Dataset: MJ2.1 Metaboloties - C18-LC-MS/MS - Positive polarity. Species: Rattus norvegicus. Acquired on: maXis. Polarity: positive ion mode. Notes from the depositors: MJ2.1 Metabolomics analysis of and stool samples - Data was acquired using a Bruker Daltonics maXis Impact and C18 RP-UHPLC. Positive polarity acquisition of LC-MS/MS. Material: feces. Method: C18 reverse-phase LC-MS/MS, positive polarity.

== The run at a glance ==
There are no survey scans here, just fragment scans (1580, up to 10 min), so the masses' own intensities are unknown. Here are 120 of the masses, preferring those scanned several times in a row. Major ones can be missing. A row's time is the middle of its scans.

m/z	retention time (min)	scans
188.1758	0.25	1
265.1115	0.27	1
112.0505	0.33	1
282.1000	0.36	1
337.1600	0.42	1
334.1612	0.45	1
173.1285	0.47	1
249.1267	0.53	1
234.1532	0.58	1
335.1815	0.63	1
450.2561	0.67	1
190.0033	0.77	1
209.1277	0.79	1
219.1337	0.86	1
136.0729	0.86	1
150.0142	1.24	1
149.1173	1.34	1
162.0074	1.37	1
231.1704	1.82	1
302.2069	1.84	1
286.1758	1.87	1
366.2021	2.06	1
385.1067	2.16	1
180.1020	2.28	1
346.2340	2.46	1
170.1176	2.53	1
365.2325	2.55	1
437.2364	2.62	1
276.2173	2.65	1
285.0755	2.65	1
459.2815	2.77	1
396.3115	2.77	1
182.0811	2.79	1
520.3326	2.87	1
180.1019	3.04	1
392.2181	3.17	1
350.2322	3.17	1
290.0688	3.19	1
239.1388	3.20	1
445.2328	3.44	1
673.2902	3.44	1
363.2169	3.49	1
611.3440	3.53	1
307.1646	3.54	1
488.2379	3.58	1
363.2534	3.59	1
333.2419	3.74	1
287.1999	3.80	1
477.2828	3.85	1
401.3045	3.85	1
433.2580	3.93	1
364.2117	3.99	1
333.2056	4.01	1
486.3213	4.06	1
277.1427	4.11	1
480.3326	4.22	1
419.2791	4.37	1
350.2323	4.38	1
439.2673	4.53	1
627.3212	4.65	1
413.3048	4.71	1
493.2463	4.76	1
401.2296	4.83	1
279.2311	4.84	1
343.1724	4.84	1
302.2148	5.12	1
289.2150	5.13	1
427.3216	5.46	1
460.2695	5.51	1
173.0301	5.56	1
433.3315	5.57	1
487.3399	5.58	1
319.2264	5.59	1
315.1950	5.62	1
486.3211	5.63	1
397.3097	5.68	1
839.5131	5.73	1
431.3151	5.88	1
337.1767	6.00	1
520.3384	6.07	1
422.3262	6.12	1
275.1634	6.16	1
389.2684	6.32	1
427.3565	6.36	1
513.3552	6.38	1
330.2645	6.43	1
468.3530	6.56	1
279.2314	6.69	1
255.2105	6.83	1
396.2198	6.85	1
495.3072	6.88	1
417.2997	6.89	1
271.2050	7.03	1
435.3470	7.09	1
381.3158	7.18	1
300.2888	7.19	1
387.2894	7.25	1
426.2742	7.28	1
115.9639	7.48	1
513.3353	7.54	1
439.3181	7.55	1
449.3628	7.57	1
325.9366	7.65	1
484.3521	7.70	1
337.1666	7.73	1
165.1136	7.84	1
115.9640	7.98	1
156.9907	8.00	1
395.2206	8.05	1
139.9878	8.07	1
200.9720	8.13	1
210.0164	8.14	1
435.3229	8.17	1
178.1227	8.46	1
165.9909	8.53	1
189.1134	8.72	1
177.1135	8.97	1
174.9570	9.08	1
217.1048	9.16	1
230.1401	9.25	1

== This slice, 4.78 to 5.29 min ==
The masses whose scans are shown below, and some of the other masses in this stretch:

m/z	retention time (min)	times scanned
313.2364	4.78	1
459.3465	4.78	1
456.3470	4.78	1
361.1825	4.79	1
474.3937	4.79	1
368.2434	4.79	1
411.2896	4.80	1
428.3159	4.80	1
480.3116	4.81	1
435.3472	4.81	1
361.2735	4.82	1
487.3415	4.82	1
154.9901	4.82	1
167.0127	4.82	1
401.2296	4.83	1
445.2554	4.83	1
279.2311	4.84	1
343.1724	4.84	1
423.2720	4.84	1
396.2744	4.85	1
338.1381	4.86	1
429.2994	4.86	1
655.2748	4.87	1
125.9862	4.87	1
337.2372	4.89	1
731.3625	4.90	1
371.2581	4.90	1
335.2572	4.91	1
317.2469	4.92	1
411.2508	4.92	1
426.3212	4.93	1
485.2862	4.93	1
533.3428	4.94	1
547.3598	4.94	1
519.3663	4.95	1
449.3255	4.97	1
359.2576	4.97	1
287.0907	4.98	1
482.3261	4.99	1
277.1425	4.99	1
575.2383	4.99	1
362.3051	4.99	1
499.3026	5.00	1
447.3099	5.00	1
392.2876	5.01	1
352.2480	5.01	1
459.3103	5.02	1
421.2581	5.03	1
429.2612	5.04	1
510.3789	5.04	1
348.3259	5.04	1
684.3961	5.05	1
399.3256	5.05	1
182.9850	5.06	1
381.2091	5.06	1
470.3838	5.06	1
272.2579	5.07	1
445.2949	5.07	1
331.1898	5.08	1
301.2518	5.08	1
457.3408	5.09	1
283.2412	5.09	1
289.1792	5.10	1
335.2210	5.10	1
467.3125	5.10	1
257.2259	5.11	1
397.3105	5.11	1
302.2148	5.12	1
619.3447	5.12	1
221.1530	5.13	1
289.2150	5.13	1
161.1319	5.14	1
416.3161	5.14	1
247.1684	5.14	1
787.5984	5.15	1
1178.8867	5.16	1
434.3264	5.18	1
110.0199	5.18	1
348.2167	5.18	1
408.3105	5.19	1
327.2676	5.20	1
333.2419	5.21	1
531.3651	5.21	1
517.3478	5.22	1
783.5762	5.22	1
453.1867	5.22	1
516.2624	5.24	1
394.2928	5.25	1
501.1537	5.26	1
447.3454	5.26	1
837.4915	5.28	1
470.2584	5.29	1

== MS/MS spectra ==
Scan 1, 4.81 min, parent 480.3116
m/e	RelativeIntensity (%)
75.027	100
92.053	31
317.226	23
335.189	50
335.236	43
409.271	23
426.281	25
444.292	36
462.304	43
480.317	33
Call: Likely formula C27H45NO4S ([M+H]+, ion C27H46NO4S+). Likely class: Steroids and steroid derivatives.
Fragment ions: 480.317 = C27H46NO4S+ precursor; 462.304 = C27H44NO3S+; 444.292 = C27H42NO2S+; 335.236 = C24H31O+; 317.226 = C24H29+; 92.053 = C3H10NS+; 75.027 = C3H7S+
Possible structures for C27H45NO4S [M+H]+ (probability): CSCCNC(=O)CCC(C)C1CCC2C3C(O)CC4CC(O)CCC4(C)C3CC(=O)C12C (in silico) 22%; something else 78%

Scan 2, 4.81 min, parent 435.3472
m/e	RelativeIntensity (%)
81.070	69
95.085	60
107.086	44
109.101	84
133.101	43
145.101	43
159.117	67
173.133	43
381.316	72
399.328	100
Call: The ion is C27H47O4+. Likely class: Steroids and steroid derivatives.
Fragment ions: 399.328 = C27H43O2+; 381.316 = C27H41O+; 173.133 = C13H17+; 159.117 = C12H15+; 145.101 = C11H13+; 133.101 = C10H13+; 109.101 = C8H13+; 107.086 = C8H11+; 95.085 = C7H11+; 81.070 = C6H9+

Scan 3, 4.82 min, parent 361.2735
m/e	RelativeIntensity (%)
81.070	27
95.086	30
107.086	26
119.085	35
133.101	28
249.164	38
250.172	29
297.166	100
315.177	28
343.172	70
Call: The ion is C23H37O3+. Likely class: Steroids and steroid derivatives.
Fragment ions: 133.101 = C10H13+; 119.085 = C9H11+; 107.086 = C8H11+; 95.086 = C7H11+; 81.070 = C6H9+

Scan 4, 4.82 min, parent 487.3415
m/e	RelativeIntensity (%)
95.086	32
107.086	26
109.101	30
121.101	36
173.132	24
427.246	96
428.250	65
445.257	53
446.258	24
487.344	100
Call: The ion is C30H47O5+. This scan alone may not settle the call.
Fragment ions: 487.344 = C30H47O5+ precursor; 173.132 = C13H17+; 121.101 = C9H13+; 109.101 = C8H13+; 107.086 = C8H11+; 95.086 = C7H11+

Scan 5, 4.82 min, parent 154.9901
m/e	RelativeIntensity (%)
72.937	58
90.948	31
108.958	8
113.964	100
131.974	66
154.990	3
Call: Reads as inorganic or metal-containing ion.

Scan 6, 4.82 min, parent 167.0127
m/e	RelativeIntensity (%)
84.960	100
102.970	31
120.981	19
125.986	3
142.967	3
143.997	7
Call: Reads as inorganic or metal-containing ion.

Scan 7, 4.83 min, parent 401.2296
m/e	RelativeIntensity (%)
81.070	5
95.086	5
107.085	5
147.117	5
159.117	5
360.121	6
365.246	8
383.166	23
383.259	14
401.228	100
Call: Ion formula probably C22H34NaO5+. Another ion of the same compound would help confirm this.

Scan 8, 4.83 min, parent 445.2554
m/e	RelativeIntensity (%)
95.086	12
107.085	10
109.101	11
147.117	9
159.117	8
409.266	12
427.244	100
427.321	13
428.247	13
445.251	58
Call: Mass differences fit H2O to 427.244. Small ions: 159.117 C12H15+, 147.117 C11H15+, 109.101 C8H13+, 107.085 C8H11+, 95.086 C7H11+. Candidate ion formulas, none certain: C21H37N2O8+ 0.40; C24H38NaO6+ 0.17. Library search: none.

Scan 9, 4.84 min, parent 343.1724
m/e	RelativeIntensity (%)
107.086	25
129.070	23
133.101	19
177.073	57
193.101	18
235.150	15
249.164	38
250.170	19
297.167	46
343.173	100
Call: Ion formula probably C21H27O2S+.
Fragment ions: 343.173 = C21H27O2S+ precursor; 297.167 = C20H25S+; 249.164 = C19H21+; 193.101 = C15H13+; 177.073 = C11H13S+; 133.101 = C10H13+; 129.070 = C10H9+; 107.086 = C8H11+

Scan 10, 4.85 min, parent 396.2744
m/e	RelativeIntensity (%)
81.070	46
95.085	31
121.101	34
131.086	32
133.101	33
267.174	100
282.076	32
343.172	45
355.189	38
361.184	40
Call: Likely formula C22H34O5 ([M+NH4]+, ion C22H38NO5+).
Fragment ions: 267.174 = C19H23O+; 133.101 = C10H13+; 131.086 = C10H11+; 121.101 = C9H13+; 95.085 = C7H11+; 81.070 = C6H9+

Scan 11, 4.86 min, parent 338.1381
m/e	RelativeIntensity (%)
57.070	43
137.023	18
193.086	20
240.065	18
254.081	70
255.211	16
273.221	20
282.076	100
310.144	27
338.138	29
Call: The ion is C20H20NO4+.
Fragment ions: 338.138 = C20H20NO4+ precursor; 310.144 = C19H20NO3+; 282.076 = C16H12NO4+; 254.081 = C15H12NO3+; 240.065 = C14H10NO3+; 193.086 = C11H13O3+; 137.023 = C7H5O3+; 57.070 = C4H9+

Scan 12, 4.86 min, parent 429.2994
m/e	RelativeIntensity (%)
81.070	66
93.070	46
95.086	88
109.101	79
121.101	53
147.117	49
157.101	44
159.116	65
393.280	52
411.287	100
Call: The ion is C27H41O4+.
Fragment ions: 393.280 = C27H37O2+; 159.116 = C12H15+; 157.101 = C12H13+; 147.117 = C11H15+; 121.101 = C9H13+; 109.101 = C8H13+; 95.086 = C7H11+; 93.070 = C7H9+; 81.070 = C6H9+

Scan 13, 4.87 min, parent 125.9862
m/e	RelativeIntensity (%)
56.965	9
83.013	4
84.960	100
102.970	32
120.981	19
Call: Probably not a sample metabolite as such: calcium adduct ion, CaC3H4NO2+.

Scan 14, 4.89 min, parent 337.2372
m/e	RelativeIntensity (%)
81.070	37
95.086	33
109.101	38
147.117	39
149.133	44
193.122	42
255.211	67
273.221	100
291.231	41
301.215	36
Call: The ion is C20H33O4+.
Fragment ions: 301.215 = C20H29O2+; 291.231 = C19H31O2+; 273.221 = C19H29O+; 255.211 = C19H27+; 193.122 = C12H17O2+; 149.133 = C11H17+; 147.117 = C11H15+; 109.101 = C8H13+; 95.086 = C7H11+; 81.070 = C6H9+

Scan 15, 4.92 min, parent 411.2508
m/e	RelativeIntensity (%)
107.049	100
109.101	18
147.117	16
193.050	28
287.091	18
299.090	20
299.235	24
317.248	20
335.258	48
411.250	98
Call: Likely formula C24H36O4 ([M+Na]+, ion C24H36NaO4+). Likely class: Steroids and steroid derivatives. Another ion of the same compound would help confirm this.
Fragment ions: 411.250 = C24H36NaO4+ precursor; 335.258 = C21H35O3+; 317.248 = C21H33O2+; 299.235 = C19H32NaO+; 193.050 = C10H9O4+; 147.117 = C11H15+; 109.101 = C8H13+; 107.049 = C7H7O+

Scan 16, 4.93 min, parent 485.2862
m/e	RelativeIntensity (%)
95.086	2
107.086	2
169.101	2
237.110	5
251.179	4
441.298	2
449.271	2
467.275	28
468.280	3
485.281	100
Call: Mass differences fit H2O to 467.275. Candidate ion formulas, none certain: C27H42NaO6+ 0.84. Top candidate: [M+Na]+ of C27H42O6. Assuming C27H42NaO6+: assigned product ions: 467.275 C27H40NaO5+, 441.298 C26H42NaO4+, 251.179 C19H23+, 237.110 C11H18NaO4+, 169.101 C13H13+, 107.086 C8H11+, 95.086 C7H11+. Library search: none.

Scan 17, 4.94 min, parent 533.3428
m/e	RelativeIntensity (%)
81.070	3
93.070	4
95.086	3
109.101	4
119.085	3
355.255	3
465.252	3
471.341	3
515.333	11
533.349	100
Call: Mass differences fit H2O to 515.333. Candidate ion formulas, none certain: C26H49N2O9+ 0.65. Top candidate: [M+H]+ of C26H48N2O9. Assuming C26H49N2O9+: assigned product ions: 515.333 C26H47N2O8+, 471.341 C25H47N2O6+, 119.085 C9H11+, 109.101 C8H13+, 95.086 C7H11+, 93.070 C7H9+, 81.070 C6H9+. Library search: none.

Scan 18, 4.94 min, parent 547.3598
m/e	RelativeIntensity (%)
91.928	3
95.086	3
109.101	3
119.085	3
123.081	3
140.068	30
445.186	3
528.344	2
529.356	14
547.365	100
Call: Small ions: 123.081 C8H11O+, 119.085 C9H11+, 109.101 C8H13+, 95.086 C7H11+. No confident formula. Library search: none.

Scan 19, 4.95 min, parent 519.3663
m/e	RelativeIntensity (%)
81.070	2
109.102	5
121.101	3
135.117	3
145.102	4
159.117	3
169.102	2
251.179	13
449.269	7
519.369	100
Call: Small ions: 169.102 C13H13+, 159.117 C12H15+, 135.117 C10H15+, 121.101 C9H13+, 109.102 C8H13+, 81.070 C6H9+. No confident formula. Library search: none.

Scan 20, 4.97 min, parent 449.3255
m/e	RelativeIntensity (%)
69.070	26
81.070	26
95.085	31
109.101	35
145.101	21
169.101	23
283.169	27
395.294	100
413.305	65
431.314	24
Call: Level 3: related to the [M+H]+ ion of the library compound, CC(CCC(=O)O)C1CCC2C3C(=O)C(O)C4CC(O)CCC4(C)C3CCC12C, with +C3H6 (+42.0470 Da). Formula C27H44O5, [M+H]+. The scaffold is a hypothesis.
Fragment ions: 431.314 = C27H43O4+; 413.305 = C27H41O3+; 395.294 = C27H39O2+; 169.101 = C13H13+; 145.101 = C11H13+; 109.101 = C8H13+; 95.085 = C7H11+; 81.070 = C6H9+

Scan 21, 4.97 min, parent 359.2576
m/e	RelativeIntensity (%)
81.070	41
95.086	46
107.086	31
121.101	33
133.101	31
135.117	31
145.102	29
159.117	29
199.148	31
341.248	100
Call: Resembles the [M+H-2H2O]+ spectrum of Muricholic acid (CC(CCC(=O)O)C1CCC2C3C(O)C(O)C4CC(O)CCC4(C)C3CCC12C, m/z 373.2737); the precursor differs by -CH2. That gives C23H35O3+. The formula is firmer than the structure.
Fragment ions: 341.248 = C23H33O2+; 199.148 = C15H19+; 159.117 = C12H15+; 145.102 = C11H13+; 135.117 = C10H15+; 133.101 = C10H13+; 121.101 = C9H13+; 107.086 = C8H11+; 95.086 = C7H11+; 81.070 = C6H9+

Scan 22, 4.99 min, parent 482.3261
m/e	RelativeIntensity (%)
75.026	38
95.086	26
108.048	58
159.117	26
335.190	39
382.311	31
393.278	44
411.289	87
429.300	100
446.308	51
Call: Likely formula C27H47NO4S ([M+H]+, ion C27H48NO4S+). Likely class: Steroids and steroid derivatives.
Fragment ions: 446.308 = C27H44NO2S+; 382.311 = C26H40NO+; 335.190 = C19H29NO2S+•; 159.117 = C12H15+; 108.048 = C3H10NOS+; 95.086 = C7H11+; 75.026 = C3H7S+
Possible structures for C27H47NO4S [M+H]+ (probability): CC(CCC(=O)NCCS(C)=O)C1CCC2C3CCC4CC(O)CCC4(C)C3CC(O)C12C 12%; CC(CCC(=O)NCCS(C)=O)C1CCC2C3C(O)CC4CC(O)CCC4(C)C3CCC12C 11%; CC(CCC(=O)NCCS(C)=O)C1CCC2C3CC(O)C4CC(O)CCC4(C)C3CCC12C (in silico) 3%; something else 74%

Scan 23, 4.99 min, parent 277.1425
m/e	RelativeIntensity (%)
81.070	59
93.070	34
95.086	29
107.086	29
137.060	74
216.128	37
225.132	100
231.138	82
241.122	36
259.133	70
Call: The ion is C16H21O4+. This scan alone may not settle the call.
Fragment ions: 259.133 = C16H19O3+; 241.122 = C16H17O2+; 231.138 = C15H19O2+; 137.060 = C8H9O2+; 107.086 = C8H11+; 95.086 = C7H11+; 93.070 = C7H9+; 81.070 = C6H9+
Possible structures (probability): CC1=C(C)C(=O)C(CCC2(C)CCC(=O)O2)=C(C)C1=O as [M+H]+ 9%; CC(=CCC1=C(C)C(=O)C(C)=C(C)C1=O)CCC(=O)O as [M+H]+ 5%; Tocopheronic acid, CC1=C(C)C(=O)C(CCC(C)(O)CCC(=O)O)=C(C)C1=O as [M+H-H2O]+ 5%; something else 81%

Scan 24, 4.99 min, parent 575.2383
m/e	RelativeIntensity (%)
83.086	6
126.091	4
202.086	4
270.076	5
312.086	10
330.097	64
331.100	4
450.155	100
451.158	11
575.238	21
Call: Small ions: 83.086 C6H11+. Candidate ion formulas, none certain: C24H39N4O10S+ 0.09. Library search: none.

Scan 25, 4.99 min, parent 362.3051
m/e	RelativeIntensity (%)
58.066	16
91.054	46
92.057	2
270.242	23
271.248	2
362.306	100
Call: Likely C[N+](C)(CCCCCCCCCCCCCC(=O)O)Cc1ccccc1 or a close isomer (C23H40NO2, [M]+). Likely class: Benzene and substituted derivatives.
Fragment ions: 362.306 = C23H40NO2+ precursor; 270.242 = C16H32NO2+; 91.054 = C7H7+; 58.066 = C3H8N+

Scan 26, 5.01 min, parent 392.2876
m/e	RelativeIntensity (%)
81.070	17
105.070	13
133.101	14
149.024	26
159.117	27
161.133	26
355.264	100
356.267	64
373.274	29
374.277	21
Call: Likely formula C24H38O4 ([M+H]+, ion C24H39O4+). Likely class: Steroids and steroid derivatives. What was isolated is the M+1 isotope of that ion.

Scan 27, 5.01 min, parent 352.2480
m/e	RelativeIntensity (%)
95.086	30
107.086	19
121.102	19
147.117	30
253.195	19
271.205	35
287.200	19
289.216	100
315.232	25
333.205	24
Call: Likely formula C20H30O4 ([M+NH4]+, ion C20H34NO4+).
Fragment ions: 289.216 = C19H29O2+; 287.200 = C19H27O2+; 271.205 = C19H27O+; 253.195 = C19H25+; 147.117 = C11H15+; 121.102 = C9H13+; 107.086 = C8H11+; 95.086 = C7H11+

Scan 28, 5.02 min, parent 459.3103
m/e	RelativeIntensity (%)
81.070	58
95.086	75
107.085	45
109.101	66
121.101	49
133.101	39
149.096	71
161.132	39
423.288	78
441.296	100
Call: The ion is C28H43O5+.
Fragment ions: 423.288 = C28H39O3+; 161.132 = C12H17+; 149.096 = C10H13O+; 133.101 = C10H13+; 121.101 = C9H13+; 109.101 = C8H13+; 107.085 = C8H11+; 95.086 = C7H11+; 81.070 = C6H9+

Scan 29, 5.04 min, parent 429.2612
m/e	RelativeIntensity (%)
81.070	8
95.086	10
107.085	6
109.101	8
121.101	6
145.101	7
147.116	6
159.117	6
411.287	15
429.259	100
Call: Likely formula C24H38O5 ([M+Na]+, ion C24H38NaO5+).
Fragment ions: 429.259 = C24H38NaO5+ precursor; 159.117 = C12H15+; 147.116 = C11H15+; 145.101 = C11H13+; 121.101 = C9H13+; 109.101 = C8H13+; 107.085 = C8H11+; 95.086 = C7H11+; 81.070 = C6H9+

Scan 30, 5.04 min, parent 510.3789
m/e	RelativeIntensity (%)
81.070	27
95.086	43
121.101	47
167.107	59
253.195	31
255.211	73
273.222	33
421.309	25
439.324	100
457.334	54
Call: Likely formula C29H48O6 ([M+NH4]+, ion C29H52NO6+). Likely class: Steroids and steroid derivatives.
Fragment ions: 457.334 = C29H45O4+; 421.309 = C29H41O2+; 273.222 = C19H29O+; 255.211 = C19H27+; 253.195 = C19H25+; 167.107 = C10H15O2+; 121.101 = C9H13+; 95.086 = C7H11+; 81.070 = C6H9+

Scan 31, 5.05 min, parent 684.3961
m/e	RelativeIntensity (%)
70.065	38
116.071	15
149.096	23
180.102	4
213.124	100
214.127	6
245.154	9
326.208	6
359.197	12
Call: Small ions: 149.096 C10H13O+, 116.071 C5H10NO2+, 70.065 C4H8N+. No confident formula. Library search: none.

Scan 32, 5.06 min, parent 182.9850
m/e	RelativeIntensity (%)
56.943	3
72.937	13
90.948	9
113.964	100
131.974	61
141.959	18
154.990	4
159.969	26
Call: Reads as inorganic or metal-containing ion.

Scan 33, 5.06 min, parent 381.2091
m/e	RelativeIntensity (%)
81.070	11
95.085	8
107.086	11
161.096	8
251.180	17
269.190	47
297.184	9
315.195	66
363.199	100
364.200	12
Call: Ion formula probably C21H33O4S+.
Fragment ions: 363.199 = C21H31O3S+; 315.195 = C20H27O3+; 297.184 = C20H25O2+; 269.190 = C19H25O+; 251.180 = C19H23+; 161.096 = C11H13O+; 107.086 = C8H11+; 95.085 = C7H11+; 81.070 = C6H9+

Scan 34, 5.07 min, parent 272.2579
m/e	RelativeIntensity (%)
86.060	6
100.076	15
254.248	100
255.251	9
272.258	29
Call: Likely formula C16H33NO2 ([M+H]+, ion C16H34NO2+).
Fragment ions: 272.258 = C16H34NO2+ precursor; 254.248 = C16H32NO+; 100.076 = C5H10NO+; 86.060 = C4H8NO+
Possible structures for C16H33NO2 [M+H]+ (probability): CCCCCCCCCCCCN1CCOC(O)C1 (in silico) 11%; something else 89%

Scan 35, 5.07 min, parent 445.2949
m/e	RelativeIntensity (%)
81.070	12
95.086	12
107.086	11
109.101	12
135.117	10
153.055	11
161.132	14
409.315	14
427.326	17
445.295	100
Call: The ion is C27H41O5+.
Fragment ions: 445.295 = C27H41O5+ precursor; 161.132 = C12H17+; 153.055 = C8H9O3+; 135.117 = C10H15+; 109.101 = C8H13+; 107.086 = C8H11+; 95.086 = C7H11+; 81.070 = C6H9+

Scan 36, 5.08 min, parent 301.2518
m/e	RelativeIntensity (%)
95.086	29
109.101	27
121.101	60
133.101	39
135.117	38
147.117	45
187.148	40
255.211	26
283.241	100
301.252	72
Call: The ion is C21H33O+. Likely class: Steroids and steroid derivatives.
Fragment ions: 301.252 = C21H33O+ precursor; 283.241 = C21H31+; 255.211 = C19H27+; 187.148 = C14H19+; 147.117 = C11H15+; 135.117 = C10H15+; 133.101 = C10H13+; 121.101 = C9H13+; 109.101 = C8H13+; 95.086 = C7H11+

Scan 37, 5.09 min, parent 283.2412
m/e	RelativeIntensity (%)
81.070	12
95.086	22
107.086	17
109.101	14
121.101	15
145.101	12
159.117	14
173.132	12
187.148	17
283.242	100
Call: The ion is C21H31+.
Fragment ions: 283.242 = C21H31+ precursor; 187.148 = C14H19+; 173.132 = C13H17+; 159.117 = C12H15+; 145.101 = C11H13+; 121.101 = C9H13+; 109.101 = C8H13+; 107.086 = C8H11+; 95.086 = C7H11+; 81.070 = C6H9+
Possible structures for C21H34O2 [M+H-2H2O]+ (probability): C=CC1CCC2C3C(O)CC4CC(O)CCC4(C)C3CCC12C 13%; C=CC1CCC2C3CCC4CC(O)CCC4(C)C3CC(O)C12C 8%; 3alpha-hydroxy-5alpha-pregnan-20-one, CC(=O)C1CCC2C3CCC4CC(O)CCC4(C)C3CCC12C 3%; something else 76%

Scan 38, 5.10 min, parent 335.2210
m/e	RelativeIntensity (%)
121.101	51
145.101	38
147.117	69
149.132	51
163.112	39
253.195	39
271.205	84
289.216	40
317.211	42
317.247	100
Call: Likely formula C20H30O4 ([M+H]+, ion C20H31O4+).
Fragment ions: 317.211 = C20H29O3+; 289.216 = C19H29O2+; 271.205 = C19H27O+; 253.195 = C19H25+; 163.112 = C11H15O+; 149.132 = C11H17+; 147.117 = C11H15+; 145.101 = C11H13+; 121.101 = C9H13+
Possible structures for C20H30O4 [M+H]+ (probability): C=CC1(C)CC(O)C2(CCC3C(C)(C(=O)O)CCCC3(C)C2=O)C1 13%; CC1(C(=O)O)CCCC2(C)C3CCC4CC3(CCC12)CC4C(=O)O 6%; CC(C)C1=CC23CCC4C(C)(C(=O)O)CCCC4(C)C2CC1OO3 5%; CC1C(=O)C23CCC4C(C)(C(=O)O)CCCC4(C)C2(O)CCC1C3 4%; Agathic acid, C=C1CCC2C(C)(C(=O)O)CCCC2(C)C1CCC(C)=CC(=O)O 3%; something else 69%

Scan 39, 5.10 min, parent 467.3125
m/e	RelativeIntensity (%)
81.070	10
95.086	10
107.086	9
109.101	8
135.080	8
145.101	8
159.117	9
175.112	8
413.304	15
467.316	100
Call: Ion formula probably C28H44NaO4+. This scan alone may not settle the call.
Fragment ions: 467.316 = C28H44NaO4+ precursor; 175.112 = C12H15O+; 159.117 = C12H15+; 145.101 = C11H13+; 135.080 = C9H11O+; 109.101 = C8H13+; 107.086 = C8H11+; 95.086 = C7H11+; 81.070 = C6H9+

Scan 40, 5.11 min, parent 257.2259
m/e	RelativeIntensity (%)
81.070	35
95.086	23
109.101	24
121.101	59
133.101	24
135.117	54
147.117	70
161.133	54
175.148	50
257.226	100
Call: The ion is C19H29+. Likely class: Steroids and steroid derivatives.
Fragment ions: 257.226 = C19H29+ precursor; 175.148 = C13H19+; 161.133 = C12H17+; 147.117 = C11H15+; 135.117 = C10H15+; 133.101 = C10H13+; 121.101 = C9H13+; 109.101 = C8H13+; 95.086 = C7H11+; 81.070 = C6H9+
Possible structures (probability): Androstane-3,17-diol, CC12CCC3C(CCC4CC(O)CCC43C)C1CCC2O as [M+H-2H2O]+ 17%; CC12CCCC1C1CC=C3CC(O)CCC3(C)C1CC2 as [M+H-H2O]+ 9%; CC12CCCC=C1CCC1C2CCC2(C)C(O)CCC12 as [M+H-H2O]+ 9%; something else 65%

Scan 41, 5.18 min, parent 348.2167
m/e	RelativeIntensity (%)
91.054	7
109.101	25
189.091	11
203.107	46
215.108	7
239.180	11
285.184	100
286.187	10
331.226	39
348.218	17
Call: Likely formula C20H26O4 ([M+NH4]+, ion C20H30NO4+). Likely class: Prenol lipids.
Fragment ions: 348.218 = C20H30NO4+ precursor; 285.184 = C19H25O2+; 239.180 = C18H23+; 215.108 = C14H15O2+; 203.107 = C13H15O2+; 189.091 = C12H13O2+; 109.101 = C8H13+; 91.054 = C7H7+
Possible structures for C20H26O4 [M+NH4]+ (probability): CC(C(=O)O)c1ccc2c(c1)CCC1C(C)(C(=O)O)CCCC21C 36%; something else 64%

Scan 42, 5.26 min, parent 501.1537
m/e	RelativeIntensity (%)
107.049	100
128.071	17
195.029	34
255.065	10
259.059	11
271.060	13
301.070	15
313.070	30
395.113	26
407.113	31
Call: Likely formula C29H24O8 ([M+H]+, ion C29H25O8+). Likely class: Diarylheptanoids.
Fragment ions: 407.113 = C23H19O7+; 395.113 = C22H19O7+; 313.070 = C17H13O6+; 301.070 = C16H13O6+; 271.060 = C15H11O5+; 259.059 = C14H11O5+; 255.065 = C15H11O4+; 195.029 = C9H7O5+; 107.049 = C7H7O+
Possible structures for C29H24O8 [M+H]+ (probability): gericudranin D, O=C1c2c(O)c(Cc3ccc(O)cc3)c(O)c(Cc3ccc(O)cc3)c2OC(c2ccc(O)cc2)C1O 13%; something else 87%

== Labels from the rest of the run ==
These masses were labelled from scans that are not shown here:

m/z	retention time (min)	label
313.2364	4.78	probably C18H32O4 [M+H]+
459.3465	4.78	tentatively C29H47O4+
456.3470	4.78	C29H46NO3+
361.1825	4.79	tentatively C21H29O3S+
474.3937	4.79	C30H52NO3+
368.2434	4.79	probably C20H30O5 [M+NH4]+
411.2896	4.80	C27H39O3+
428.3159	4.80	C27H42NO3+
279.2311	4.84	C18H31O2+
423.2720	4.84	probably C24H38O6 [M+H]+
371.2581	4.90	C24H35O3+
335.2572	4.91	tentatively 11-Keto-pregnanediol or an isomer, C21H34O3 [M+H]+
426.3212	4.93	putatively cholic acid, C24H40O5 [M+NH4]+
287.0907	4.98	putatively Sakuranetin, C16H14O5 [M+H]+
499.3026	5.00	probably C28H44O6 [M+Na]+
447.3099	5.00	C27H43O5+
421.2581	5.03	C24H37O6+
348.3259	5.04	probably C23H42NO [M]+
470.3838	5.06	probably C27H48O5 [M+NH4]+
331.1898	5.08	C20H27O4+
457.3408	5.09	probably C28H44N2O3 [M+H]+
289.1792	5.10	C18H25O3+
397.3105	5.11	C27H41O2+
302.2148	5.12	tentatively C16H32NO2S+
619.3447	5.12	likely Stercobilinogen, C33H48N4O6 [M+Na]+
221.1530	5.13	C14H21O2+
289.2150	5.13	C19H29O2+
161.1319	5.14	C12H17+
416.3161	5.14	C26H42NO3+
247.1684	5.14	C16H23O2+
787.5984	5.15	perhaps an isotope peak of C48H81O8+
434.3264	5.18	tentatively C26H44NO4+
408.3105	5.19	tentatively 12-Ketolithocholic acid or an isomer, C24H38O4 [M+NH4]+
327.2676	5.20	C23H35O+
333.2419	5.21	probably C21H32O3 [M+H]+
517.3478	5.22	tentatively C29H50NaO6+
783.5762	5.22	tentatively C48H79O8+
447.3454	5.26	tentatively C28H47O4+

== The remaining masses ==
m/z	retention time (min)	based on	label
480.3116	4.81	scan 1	probably C27H45NO4S [M+H]+
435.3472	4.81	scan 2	C27H47O4+
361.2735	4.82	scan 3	C23H37O3+
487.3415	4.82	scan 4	probably C30H47O5+
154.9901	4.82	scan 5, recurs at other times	probably an inorganic or metal-containing ion (perhaps background, or a peak's tail)
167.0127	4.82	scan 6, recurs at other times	probably an inorganic or metal-containing ion (perhaps background, or a peak's tail)
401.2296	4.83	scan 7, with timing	probably [M+Na]+ of the molecule that gives 396.2744 (C22H34O5)
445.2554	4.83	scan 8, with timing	probably [M+Na]+ of the molecule that gives 423.2720 (C24H38O6)
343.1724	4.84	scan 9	tentatively C21H27O2S+
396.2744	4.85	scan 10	probably C22H34O5 [M+NH4]+
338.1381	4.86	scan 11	C20H20NO4+
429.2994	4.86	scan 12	C27H41O4+
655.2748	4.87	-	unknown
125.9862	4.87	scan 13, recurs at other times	probably a calcium adduct ion (perhaps background, or a peak's tail)
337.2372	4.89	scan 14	C20H33O4+
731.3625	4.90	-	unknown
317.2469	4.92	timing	probably [M+H-H2O]+ of the molecule that gives 335.2572 (tentatively 11-Keto-pregnanediol or an isomer)
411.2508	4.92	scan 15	probably C24H36O4 [M+Na]+
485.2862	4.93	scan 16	unknown
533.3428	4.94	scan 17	unknown
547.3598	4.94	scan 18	unknown
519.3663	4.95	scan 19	unknown
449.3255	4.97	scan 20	probably C27H44O5 [M+H]+
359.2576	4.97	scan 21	C23H35O3+
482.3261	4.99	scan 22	probably C27H47NO4S [M+H]+
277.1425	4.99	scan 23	probably C16H21O4+
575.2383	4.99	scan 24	unknown
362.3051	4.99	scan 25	likely C[N+](C)(CCCCCCCCCCCCCC(=O)O)Cc1ccccc1 or an isomer, C23H40NO2 [M]+
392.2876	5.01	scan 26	perhaps an isotope peak of C24H39O4+
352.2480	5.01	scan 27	probably C20H30O4 [M+NH4]+
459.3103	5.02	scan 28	C28H43O5+
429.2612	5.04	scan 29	probably C24H38O5 [M+Na]+
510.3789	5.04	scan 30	probably C29H48O6 [M+NH4]+
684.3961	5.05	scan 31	unknown
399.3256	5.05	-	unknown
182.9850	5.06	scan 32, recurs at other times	probably an inorganic or metal-containing ion (perhaps background, or a peak's tail)
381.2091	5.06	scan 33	tentatively C21H33O4S+
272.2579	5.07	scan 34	probably C16H33NO2 [M+H]+
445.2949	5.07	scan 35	C27H41O5+
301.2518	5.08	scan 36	C21H33O+
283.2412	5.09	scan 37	C21H31+
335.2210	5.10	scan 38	probably C20H30O4 [M+H]+
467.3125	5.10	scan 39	tentatively C28H44NaO4+
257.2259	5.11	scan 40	C19H29+
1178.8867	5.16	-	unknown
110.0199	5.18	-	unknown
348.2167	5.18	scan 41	probably C20H26O4 [M+NH4]+
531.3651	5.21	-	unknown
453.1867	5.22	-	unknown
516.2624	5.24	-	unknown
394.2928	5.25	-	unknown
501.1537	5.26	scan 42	probably C29H24O8 [M+H]+
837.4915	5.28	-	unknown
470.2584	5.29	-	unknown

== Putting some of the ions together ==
- At 4.84 min, 2 masses probably come from one molecule, C24H38O6: 423.2720 [M+H]+ and 445.2554 [M+Na]+.
- At 4.85 min, 2 masses probably come from one molecule, C22H34O5: 396.2744 [M+NH4]+ and 401.2296 [M+Na]+.
- At 4.91 min, 2 masses probably come from one molecule, tentatively 11-Keto-pregnanediol or an isomer (C21H34O3): 335.2572 [M+H]+ and 317.2469 [M+H-H2O]+.